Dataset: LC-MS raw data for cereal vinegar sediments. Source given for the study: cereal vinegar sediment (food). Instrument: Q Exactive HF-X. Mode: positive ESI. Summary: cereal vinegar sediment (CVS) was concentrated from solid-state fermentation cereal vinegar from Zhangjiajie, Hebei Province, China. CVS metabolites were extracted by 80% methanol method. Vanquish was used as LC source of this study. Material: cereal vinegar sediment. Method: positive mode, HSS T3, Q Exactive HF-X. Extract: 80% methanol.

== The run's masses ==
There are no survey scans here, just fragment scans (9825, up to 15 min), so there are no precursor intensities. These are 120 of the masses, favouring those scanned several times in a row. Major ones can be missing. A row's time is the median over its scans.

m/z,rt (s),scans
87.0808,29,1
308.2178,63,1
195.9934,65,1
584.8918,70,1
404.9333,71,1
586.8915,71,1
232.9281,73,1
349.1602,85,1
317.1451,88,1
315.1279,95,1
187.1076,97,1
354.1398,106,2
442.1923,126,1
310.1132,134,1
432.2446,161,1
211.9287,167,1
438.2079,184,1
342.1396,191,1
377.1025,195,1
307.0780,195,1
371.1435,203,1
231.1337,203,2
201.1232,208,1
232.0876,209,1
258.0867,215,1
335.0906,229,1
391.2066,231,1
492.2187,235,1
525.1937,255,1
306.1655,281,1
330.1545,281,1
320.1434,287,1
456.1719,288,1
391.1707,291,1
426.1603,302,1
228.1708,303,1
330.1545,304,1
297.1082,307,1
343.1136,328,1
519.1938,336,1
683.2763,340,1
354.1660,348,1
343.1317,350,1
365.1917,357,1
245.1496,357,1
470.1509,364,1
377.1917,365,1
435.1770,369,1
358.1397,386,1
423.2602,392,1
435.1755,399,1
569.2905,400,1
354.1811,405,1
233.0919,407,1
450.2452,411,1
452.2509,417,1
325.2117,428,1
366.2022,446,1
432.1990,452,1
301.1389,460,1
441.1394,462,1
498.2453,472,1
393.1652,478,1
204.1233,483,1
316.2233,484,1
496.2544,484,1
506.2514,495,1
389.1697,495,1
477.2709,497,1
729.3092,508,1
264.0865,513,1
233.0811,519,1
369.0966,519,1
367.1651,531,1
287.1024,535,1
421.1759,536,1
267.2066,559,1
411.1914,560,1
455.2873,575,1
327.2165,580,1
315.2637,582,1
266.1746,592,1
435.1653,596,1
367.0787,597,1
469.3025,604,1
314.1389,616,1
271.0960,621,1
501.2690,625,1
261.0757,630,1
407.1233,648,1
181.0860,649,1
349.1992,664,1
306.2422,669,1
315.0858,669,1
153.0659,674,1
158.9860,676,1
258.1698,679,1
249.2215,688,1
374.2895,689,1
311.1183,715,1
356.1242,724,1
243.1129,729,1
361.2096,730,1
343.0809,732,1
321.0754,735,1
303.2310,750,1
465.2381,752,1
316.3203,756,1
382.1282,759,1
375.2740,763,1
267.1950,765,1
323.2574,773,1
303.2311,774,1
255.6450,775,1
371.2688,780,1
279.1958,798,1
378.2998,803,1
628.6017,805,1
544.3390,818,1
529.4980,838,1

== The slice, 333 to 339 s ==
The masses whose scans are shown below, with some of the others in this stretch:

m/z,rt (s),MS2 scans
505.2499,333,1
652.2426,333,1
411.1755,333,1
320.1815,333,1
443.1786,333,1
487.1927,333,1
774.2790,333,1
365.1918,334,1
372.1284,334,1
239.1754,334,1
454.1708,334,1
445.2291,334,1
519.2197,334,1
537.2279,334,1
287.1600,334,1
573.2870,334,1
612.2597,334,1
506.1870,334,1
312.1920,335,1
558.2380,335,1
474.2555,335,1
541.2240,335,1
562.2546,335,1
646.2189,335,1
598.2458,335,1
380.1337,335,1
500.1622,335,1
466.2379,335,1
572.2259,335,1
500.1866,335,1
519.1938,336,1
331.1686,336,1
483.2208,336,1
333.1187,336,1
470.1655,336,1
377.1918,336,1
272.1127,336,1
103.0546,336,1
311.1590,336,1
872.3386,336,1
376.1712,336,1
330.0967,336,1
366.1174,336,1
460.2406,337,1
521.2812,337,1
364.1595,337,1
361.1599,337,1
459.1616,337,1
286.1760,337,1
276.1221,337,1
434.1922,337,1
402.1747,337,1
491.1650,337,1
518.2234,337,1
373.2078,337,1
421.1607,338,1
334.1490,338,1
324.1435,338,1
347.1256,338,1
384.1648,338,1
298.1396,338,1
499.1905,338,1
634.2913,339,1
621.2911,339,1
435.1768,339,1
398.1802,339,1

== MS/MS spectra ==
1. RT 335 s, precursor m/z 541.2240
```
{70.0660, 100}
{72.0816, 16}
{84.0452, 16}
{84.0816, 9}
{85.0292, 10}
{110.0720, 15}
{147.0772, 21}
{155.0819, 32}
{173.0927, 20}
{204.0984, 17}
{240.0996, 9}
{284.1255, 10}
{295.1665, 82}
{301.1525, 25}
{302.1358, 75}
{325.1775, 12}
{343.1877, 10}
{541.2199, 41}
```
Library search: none. No confident formula. Fragments with one fitting formula: 173.0927 C7H13N2O3+, 155.0819 C7H11N2O2+, 147.0772 C5H11N2O3+, 110.0720 C5H8N3+, 85.0292 C4H5O2+, 84.0816 C5H10N+, 84.0452 C4H6NO+, 72.0816 C4H10N+, 70.0660 C4H8N+.

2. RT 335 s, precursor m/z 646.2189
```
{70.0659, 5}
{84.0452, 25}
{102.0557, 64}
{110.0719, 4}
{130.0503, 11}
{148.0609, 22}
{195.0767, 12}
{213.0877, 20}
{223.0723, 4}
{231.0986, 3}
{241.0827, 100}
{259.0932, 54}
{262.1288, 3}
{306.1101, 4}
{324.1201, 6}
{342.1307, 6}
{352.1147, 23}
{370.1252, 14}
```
Likely formula C25H35N5O15 ([M+H]+, ion C25H36N5O15+). Confidence 0.84.
Assigned peaks:
  70.0659: C4H8N+
  84.0452: C4H6NO+
  102.0557: C4H8NO2+
  130.0503: C5H8NO3+
  148.0609: C5H10NO4+
  195.0767: C9H11N2O3+
  213.0877: C9H13N2O4+
  241.0827: C10H13N2O5+
  259.0932: C10H15N2O6+
  324.1201: C14H18N3O6+
  342.1307: C14H20N3O7+
  352.1147: C15H18N3O7+
  370.1252: C15H20N3O8+

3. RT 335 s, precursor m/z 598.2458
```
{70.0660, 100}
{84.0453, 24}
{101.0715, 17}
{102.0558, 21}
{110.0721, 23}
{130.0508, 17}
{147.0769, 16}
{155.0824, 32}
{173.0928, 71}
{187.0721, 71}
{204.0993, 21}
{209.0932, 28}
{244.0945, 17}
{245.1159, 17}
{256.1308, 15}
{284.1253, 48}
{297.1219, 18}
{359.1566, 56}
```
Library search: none. No confident formula. Fragments with one fitting formula: 173.0928 C7H13N2O3+, 155.0824 C7H11N2O2+, 147.0769 C5H11N2O3+, 130.0508 C5H8NO3+, 110.0721 C5H8N3+, 102.0558 C4H8NO2+, 101.0715 C4H9N2O+, 84.0453 C4H6NO+, 70.0660 C4H8N+.

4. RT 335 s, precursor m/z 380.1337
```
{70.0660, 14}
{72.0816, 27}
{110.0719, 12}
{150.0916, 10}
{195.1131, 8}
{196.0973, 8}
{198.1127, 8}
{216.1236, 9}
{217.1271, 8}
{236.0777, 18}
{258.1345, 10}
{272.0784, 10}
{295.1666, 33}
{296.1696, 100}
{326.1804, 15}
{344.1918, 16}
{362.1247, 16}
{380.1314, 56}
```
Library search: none. No confident formula. Losses from the precursor: H2O to 362.1247. Fragments with one fitting formula: 110.0719 C5H8N3+, 72.0816 C4H10N+, 70.0660 C4H8N+.

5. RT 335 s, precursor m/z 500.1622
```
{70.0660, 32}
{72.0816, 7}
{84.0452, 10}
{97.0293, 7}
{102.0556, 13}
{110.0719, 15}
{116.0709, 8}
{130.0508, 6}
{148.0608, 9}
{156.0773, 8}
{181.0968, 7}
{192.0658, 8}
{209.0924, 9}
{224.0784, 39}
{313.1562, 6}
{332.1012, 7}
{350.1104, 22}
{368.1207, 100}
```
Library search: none. No confident formula. Losses from the precursor: C5H8O4 to 368.1207. Fragments with one fitting formula: 156.0773 C6H10N3O2+, 130.0508 C5H8NO3+, 116.0709 C5H10NO2+, 110.0719 C5H8N3+, 102.0556 C4H8NO2+, 97.0293 C5H5O2+, 84.0452 C4H6NO+, 72.0816 C4H10N+, 70.0660 C4H8N+.

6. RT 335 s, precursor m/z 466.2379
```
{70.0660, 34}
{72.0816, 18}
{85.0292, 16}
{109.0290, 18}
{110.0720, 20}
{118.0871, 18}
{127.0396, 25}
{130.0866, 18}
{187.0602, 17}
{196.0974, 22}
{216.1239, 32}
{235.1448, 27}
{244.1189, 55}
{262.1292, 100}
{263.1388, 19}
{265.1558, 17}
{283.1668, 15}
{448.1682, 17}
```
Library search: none. No confident formula. Fragments with one fitting formula: 130.0866 C6H12NO2+, 127.0396 C6H7O3+, 118.0871 C5H12NO2+, 110.0720 C5H8N3+, 109.0290 C6H5O2+, 85.0292 C4H5O2+, 72.0816 C4H10N+, 70.0660 C4H8N+.

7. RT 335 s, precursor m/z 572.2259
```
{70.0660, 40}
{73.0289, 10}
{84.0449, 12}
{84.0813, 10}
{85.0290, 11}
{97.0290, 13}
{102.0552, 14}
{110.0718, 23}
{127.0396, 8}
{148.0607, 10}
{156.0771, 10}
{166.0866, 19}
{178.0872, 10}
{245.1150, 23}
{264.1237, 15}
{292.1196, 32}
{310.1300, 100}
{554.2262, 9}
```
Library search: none. No confident formula. Fragments with one fitting formula: 156.0771 C6H10N3O2+, 127.0396 C6H7O3+, 110.0718 C5H8N3+, 102.0552 C4H8NO2+, 97.0290 C5H5O2+, 85.0290 C4H5O2+, 84.0813 C5H10N+, 84.0449 C4H6NO+, 73.0289 C3H5O2+, 70.0660 C4H8N+.

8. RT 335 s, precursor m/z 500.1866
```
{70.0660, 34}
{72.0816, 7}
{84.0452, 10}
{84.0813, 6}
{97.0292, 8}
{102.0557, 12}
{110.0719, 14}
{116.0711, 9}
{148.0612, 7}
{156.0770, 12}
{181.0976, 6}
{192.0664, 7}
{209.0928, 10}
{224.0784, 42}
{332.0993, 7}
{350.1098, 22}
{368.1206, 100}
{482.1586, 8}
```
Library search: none. No confident formula. Fragments with one fitting formula: 156.0770 C6H10N3O2+, 148.0612 C5H10NO4+, 116.0711 C5H10NO2+, 110.0719 C5H8N3+, 102.0557 C4H8NO2+, 97.0292 C5H5O2+, 84.0813 C5H10N+, 84.0452 C4H6NO+, 72.0816 C4H10N+, 70.0660 C4H8N+.

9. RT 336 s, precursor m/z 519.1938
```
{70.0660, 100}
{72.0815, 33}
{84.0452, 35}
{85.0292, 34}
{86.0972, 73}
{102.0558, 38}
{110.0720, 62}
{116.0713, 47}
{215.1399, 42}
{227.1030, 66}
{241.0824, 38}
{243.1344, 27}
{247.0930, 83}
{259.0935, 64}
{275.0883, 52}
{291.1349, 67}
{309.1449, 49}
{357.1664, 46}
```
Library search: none. Tentative formulas, best first: C20H31N4O12+, score 0.22. Fragments with one fitting formula: 116.0713 C5H10NO2+, 110.0720 C5H8N3+, 102.0558 C4H8NO2+, 86.0972 C5H12N+, 85.0292 C4H5O2+, 84.0452 C4H6NO+, 72.0815 C4H10N+, 70.0660 C4H8N+.

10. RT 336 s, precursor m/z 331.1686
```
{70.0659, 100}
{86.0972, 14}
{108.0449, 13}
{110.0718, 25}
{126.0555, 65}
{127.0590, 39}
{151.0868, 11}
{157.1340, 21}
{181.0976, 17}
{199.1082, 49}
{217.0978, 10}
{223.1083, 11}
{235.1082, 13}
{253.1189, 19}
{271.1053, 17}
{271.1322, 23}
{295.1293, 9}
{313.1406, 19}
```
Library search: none. Tentative formulas, best first: C15H27N2O4S+, score 0.29. Fragments with one fitting formula: 157.1340 C8H17N2O+, 126.0555 C6H8NO2+, 110.0718 C5H8N3+, 108.0449 C6H6NO+, 86.0972 C5H12N+, 70.0659 C4H8N+.

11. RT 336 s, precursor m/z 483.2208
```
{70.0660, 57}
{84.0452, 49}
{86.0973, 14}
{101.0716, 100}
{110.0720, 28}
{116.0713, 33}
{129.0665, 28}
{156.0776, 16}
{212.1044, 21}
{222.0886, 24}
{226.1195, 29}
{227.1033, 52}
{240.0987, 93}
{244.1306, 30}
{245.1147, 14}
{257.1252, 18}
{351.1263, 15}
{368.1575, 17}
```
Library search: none. Tentative formulas, best first: C20H31N6O8+, score 0.08. Fragments with one fitting formula: 156.0776 C6H10N3O2+, 129.0665 C5H9N2O2+, 116.0713 C5H10NO2+, 110.0720 C5H8N3+, 101.0716 C4H9N2O+, 86.0973 C5H12N+, 84.0452 C4H6NO+, 70.0660 C4H8N+.

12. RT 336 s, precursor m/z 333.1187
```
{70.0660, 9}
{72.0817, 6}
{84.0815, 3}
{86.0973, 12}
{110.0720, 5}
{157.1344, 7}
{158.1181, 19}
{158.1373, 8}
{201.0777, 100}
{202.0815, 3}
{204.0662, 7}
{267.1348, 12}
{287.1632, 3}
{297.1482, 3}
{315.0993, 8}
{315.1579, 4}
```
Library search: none. No confident formula. Losses from the precursor: C5H8O4 to 201.0777. Fragments with one fitting formula: 158.1181 C8H16NO2+, 86.0973 C5H12N+, 72.0817 C4H10N+, 70.0660 C4H8N+.

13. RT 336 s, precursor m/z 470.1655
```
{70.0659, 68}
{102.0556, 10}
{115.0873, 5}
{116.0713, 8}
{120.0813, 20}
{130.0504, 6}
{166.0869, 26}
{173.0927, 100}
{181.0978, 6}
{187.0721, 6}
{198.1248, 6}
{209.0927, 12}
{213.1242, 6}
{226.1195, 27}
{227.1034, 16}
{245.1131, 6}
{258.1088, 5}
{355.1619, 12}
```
Tentative composition C21H28NO11+. This spectrum alone may not be enough to confirm it.

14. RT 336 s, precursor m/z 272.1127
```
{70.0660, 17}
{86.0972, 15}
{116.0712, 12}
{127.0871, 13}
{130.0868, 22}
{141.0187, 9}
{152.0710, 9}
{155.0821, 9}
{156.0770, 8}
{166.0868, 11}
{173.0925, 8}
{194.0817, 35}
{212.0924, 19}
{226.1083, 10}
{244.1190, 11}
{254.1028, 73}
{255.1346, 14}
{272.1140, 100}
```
Composition C12H18NO6+; not identified further. Confidence 0.99.
Assigned peaks:
  70.0660: C4H8N+
  86.0972: C5H12N+
  116.0712: C5H10NO2+
  130.0868: C6H12NO2+
  141.0187: C6H5O4+
  152.0710: C8H10NO2+
  166.0868: C9H12NO2+
  194.0817: C10H12NO3+ (loss of C2H6O3)
  212.0924: C10H14NO4+ (loss of C2H4O2)
  226.1083: C11H16NO4+ (loss of CH2O2)
  244.1190: C11H18NO5+ (loss of CO)
  254.1028: C12H16NO5+ (loss of H2O)
  272.1140: C12H18NO6+ precursor

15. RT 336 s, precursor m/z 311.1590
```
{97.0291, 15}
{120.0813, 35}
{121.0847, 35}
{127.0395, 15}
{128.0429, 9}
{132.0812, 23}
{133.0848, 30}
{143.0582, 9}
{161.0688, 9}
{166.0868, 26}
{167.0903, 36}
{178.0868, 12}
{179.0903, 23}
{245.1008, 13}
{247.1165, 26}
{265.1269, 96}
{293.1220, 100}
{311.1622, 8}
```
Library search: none. No confident formula. Fragments with one fitting formula: 132.0812 C9H10N+, 127.0395 C6H7O3+, 120.0813 C8H10N+, 97.0291 C5H5O2+.

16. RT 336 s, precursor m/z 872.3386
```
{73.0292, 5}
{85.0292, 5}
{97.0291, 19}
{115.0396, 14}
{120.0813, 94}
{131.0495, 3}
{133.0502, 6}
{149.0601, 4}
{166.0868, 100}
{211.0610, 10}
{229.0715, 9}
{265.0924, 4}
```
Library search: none. No confident formula. Fragments with one fitting formula: 133.0502 C5H9O4+, 120.0813 C8H10N+, 115.0396 C5H7O3+, 97.0291 C5H5O2+, 85.0292 C4H5O2+, 73.0292 C3H5O2+.

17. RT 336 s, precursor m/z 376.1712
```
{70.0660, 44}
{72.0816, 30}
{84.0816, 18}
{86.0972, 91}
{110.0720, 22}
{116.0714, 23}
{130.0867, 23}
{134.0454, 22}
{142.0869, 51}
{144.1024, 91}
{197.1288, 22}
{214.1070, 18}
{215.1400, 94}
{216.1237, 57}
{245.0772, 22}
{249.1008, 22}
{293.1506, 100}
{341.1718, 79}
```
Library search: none. Tentative formulas, best first: C15H26N3O8+, score 0.52. If right, neutral C15H25N3O8, [M+H]+. If C15H26N3O8+: assigned product ions: 245.0772 C9H13N2O6+, 216.1237 C10H18NO4+, 215.1400 C10H19N2O3+, 197.1288 C10H17N2O2+, 144.1024 C7H14NO2+, 142.0869 C7H12NO2+, 134.0454 C4H8NO4+, 130.0867 C6H12NO2+, 116.0714 C5H10NO2+, 110.0720 C5H8N3+, 86.0972 C5H12N+, 84.0816 C5H10N+, 72.0816 C4H10N+, 70.0660 C4H8N+.

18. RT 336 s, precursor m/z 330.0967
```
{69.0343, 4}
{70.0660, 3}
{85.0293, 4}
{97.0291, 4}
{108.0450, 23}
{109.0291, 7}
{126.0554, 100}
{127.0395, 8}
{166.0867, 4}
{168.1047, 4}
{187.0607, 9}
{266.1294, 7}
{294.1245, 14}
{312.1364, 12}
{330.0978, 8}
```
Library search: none. Tentative formulas, best first: C17H16NO6+, score 0.59. If right, neutral C17H15NO6, [M+H]+. If C17H16NO6+: assigned product ions: 187.0607 C8H11O5+, 127.0395 C6H7O3+, 126.0554 C6H8NO2+, 109.0291 C6H5O2+, 108.0450 C6H6NO+, 85.0293 C4H5O2+.

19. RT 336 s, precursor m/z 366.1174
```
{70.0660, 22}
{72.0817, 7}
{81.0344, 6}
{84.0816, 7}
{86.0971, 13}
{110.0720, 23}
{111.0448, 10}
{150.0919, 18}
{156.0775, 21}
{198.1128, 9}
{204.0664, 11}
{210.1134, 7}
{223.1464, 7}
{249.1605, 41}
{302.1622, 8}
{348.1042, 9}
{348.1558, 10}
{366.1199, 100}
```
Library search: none. No confident formula. Losses from the precursor: C6H10O5 to 204.0664. Fragments with one fitting formula: 156.0775 C6H10N3O2+, 150.0919 C9H12NO+, 111.0448 C6H7O2+, 110.0720 C5H8N3+, 86.0971 C5H12N+, 84.0816 C5H10N+, 81.0344 C5H5O+, 72.0817 C4H10N+, 70.0660 C4H8N+.

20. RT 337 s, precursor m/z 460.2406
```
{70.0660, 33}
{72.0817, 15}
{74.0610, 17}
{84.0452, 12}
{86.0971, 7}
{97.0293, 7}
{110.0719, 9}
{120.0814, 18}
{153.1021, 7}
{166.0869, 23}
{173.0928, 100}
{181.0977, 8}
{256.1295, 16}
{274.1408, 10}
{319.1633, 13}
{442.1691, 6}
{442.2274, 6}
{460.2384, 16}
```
Tentative composition C19H34N5O8+. This spectrum alone may not be enough to confirm it. Confidence 0.67.
Assigned peaks:
  70.0660: C4H8N+
  72.0817: C4H10N+
  74.0610: C3H8NO+
  84.0452: C4H6NO+
  86.0971: C5H12N+
  97.0293: C5H5O2+
  110.0719: C5H8N3+
  120.0814: C8H10N+
  153.1021: C8H13N2O+
  166.0869: C9H12NO2+
  173.0928: C7H13N2O3+
  181.0977: C9H13N2O2+
  256.1295: C11H18N3O4+
  274.1408: C11H20N3O5+
  319.1633: C12H23N4O6+
  460.2384: C19H34N5O8+ precursor

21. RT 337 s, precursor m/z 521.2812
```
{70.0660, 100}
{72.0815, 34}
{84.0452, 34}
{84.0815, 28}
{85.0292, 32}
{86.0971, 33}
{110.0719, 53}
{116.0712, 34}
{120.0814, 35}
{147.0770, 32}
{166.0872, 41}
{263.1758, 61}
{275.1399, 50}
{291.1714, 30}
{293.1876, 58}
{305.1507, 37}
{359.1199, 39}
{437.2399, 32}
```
[2M+H]+ of C11H20N2O5; a weak lead is Leu-Glu, CC(C)CC(N)C(=O)NC(CCC(=O)O)C(=O)O or something close to it. This ion alone may not settle the call. Confidence 0.60.
Assigned peaks:
  70.0660: C4H8N+
  72.0815: C4H10N+
  84.0452: C4H6NO+
  84.0815: C5H10N+
  85.0292: C4H5O2+
  86.0971: C5H12N+
  110.0719: C5H8N3+
  116.0712: C5H10NO2+
  120.0814: C8H10N+
  147.0770: C5H11N2O3+
  166.0872: C9H12NO2+
  263.1758: C15H23N2O2+
  275.1399: C15H19N2O3+
  293.1876: C16H25N2O3+

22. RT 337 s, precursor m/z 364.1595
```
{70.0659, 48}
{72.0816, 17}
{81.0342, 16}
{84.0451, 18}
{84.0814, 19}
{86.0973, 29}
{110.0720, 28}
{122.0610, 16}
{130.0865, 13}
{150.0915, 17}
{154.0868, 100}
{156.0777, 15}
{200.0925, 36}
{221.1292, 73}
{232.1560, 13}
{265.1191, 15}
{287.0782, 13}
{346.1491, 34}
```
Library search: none. Tentative formulas, best first: C14H23N5NaO5+, score 0.09. Fragments with one fitting formula: 156.0777 C6H10N3O2+, 154.0868 C8H12NO2+, 122.0610 C7H8NO+, 110.0720 C5H8N3+, 86.0973 C5H12N+, 84.0814 C5H10N+, 84.0451 C4H6NO+, 81.0342 C5H5O+, 72.0816 C4H10N+, 70.0659 C4H8N+.

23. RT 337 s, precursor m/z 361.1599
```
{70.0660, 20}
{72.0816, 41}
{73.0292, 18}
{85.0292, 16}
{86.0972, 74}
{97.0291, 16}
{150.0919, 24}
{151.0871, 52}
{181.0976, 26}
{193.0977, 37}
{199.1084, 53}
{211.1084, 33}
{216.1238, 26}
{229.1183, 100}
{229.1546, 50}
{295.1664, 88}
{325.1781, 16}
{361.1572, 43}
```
Tentative composition C15H25N2O8+. Confidence 0.56.
Assigned peaks:
  70.0660: C4H8N+
  72.0816: C4H10N+
  73.0292: C3H5O2+
  85.0292: C4H5O2+
  86.0972: C5H12N+
  97.0291: C5H5O2+
  150.0919: C9H12NO+
  151.0871: C8H11N2O+
  181.0976: C9H13N2O2+
  193.0977: C10H13N2O2+
  199.1084: C9H15N2O3+
  211.1084: C10H15N2O3+
  216.1238: C10H18NO4+
  229.1183: C10H17N2O4+

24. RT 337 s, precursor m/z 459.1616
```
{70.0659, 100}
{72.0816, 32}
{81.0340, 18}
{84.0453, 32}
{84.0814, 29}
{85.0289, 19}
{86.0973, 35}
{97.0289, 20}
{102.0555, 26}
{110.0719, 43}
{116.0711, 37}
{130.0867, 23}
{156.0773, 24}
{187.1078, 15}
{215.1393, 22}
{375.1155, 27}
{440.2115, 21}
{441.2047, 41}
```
Tentative composition C19H27N2O11+. This ion alone may not settle the call. Confidence 0.55.
Assigned peaks:
  70.0659: C4H8N+
  72.0816: C4H10N+
  81.0340: C5H5O+
  84.0453: C4H6NO+
  84.0814: C5H10N+
  85.0289: C4H5O2+
  86.0973: C5H12N+
  97.0289: C5H5O2+
  102.0555: C4H8NO2+
  116.0711: C5H10NO2+
  130.0867: C6H12NO2+
  187.1078: C8H15N2O3+
  215.1393: C10H19N2O3+

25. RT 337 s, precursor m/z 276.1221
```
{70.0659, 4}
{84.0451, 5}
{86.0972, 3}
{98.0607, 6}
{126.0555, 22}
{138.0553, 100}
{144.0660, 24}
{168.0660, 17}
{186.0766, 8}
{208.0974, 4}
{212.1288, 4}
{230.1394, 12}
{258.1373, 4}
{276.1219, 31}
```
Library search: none. Tentative formulas, best first: C15H18NO4+, score 0.87. If right, neutral C15H17NO4, [M+H]+. If C15H18NO4+: peaks explained: 208.0974 C11H14NO3+, 186.0766 C8H12NO4+, 168.0660 C8H10NO3+, 144.0660 C6H10NO3+, 138.0553 C7H8NO2+, 126.0555 C6H8NO2+, 98.0607 C5H8NO+, 84.0451 C4H6NO+, 70.0659 C4H8N+.

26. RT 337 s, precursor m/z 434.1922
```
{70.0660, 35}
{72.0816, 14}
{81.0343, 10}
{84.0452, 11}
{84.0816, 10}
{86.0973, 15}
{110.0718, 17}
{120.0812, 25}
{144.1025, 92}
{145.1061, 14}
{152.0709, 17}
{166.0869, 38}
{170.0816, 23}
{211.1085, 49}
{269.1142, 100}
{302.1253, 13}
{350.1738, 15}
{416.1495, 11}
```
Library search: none. Tentative formulas, best first: C21H28N3O7+, score 0.54. If right, neutral C21H27N3O7, [M+H]+. If C21H28N3O7+: peaks explained: 302.1253 C13H20NO7+, 269.1142 C12H17N2O5+, 211.1085 C10H15N2O3+, 170.0816 C8H12NO3+, 166.0869 C9H12NO2+, 152.0709 C8H10NO2+, 144.1025 C7H14NO2+, 120.0812 C8H10N+, 110.0718 C5H8N3+, 86.0973 C5H12N+, 84.0816 C5H10N+, 84.0452 C4H6NO+, 81.0343 C5H5O+, 72.0816 C4H10N+, 70.0660 C4H8N+.

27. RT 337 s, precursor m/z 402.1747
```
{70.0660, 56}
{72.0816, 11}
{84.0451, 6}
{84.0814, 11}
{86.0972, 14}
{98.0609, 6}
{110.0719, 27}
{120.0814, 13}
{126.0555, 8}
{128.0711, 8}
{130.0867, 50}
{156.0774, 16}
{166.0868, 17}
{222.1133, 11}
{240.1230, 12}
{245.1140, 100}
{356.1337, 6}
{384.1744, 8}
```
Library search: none. No confident formula. Losses from the precursor: C6H10O5 to 240.1230, C6H12O6 to 222.1133. Fragments with one fitting formula: 156.0774 C6H10N3O2+, 130.0867 C6H12NO2+, 128.0711 C6H10NO2+, 126.0555 C6H8NO2+, 120.0814 C8H10N+, 110.0719 C5H8N3+, 98.0609 C5H8NO+, 86.0972 C5H12N+, 84.0814 C5H10N+, 84.0451 C4H6NO+, 72.0816 C4H10N+, 70.0660 C4H8N+.

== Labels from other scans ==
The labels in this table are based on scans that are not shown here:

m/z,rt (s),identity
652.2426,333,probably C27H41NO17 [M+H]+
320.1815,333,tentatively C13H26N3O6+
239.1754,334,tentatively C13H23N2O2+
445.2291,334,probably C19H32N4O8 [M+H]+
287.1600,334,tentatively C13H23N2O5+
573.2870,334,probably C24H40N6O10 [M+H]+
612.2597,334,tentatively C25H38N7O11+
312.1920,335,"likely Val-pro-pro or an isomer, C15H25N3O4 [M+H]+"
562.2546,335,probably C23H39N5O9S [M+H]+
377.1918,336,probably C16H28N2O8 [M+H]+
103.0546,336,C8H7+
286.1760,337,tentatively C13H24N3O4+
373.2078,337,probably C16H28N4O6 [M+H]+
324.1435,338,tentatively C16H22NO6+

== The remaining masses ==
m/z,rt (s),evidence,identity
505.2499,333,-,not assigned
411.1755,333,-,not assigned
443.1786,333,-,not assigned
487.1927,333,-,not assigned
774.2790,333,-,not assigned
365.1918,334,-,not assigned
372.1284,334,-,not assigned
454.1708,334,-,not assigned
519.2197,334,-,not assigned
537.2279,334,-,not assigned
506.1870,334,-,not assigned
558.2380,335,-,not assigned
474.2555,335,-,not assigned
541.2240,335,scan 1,not assigned
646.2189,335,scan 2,probably C25H35N5O15 [M+H]+
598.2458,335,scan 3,not assigned
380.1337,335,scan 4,not assigned
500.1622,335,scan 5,not assigned
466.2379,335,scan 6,not assigned
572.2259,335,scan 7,not assigned
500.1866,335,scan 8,not assigned
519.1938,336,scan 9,not assigned
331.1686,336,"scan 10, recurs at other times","not assigned (perhaps background, or a peak's tail)"
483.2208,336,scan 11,not assigned
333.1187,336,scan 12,not assigned
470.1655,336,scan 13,tentatively C21H28NO11+
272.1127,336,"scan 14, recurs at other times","C12H18NO6+ (perhaps background, or a peak's tail)"
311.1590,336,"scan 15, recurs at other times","not assigned (perhaps background, or a peak's tail)"
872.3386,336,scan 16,not assigned
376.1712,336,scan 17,not assigned
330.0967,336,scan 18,not assigned
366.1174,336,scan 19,not assigned
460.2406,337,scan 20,tentatively C19H34N5O8+
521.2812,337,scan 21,"tentatively Leu-Glu or an isomer, C11H20N2O5 [2M+H]+"
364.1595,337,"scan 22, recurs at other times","not assigned (perhaps background, or a peak's tail)"
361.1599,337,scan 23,tentatively C15H25N2O8+
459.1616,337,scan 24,tentatively C19H27N2O11+
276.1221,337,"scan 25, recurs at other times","not assigned (perhaps background, or a peak's tail)"
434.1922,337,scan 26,not assigned
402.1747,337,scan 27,not assigned
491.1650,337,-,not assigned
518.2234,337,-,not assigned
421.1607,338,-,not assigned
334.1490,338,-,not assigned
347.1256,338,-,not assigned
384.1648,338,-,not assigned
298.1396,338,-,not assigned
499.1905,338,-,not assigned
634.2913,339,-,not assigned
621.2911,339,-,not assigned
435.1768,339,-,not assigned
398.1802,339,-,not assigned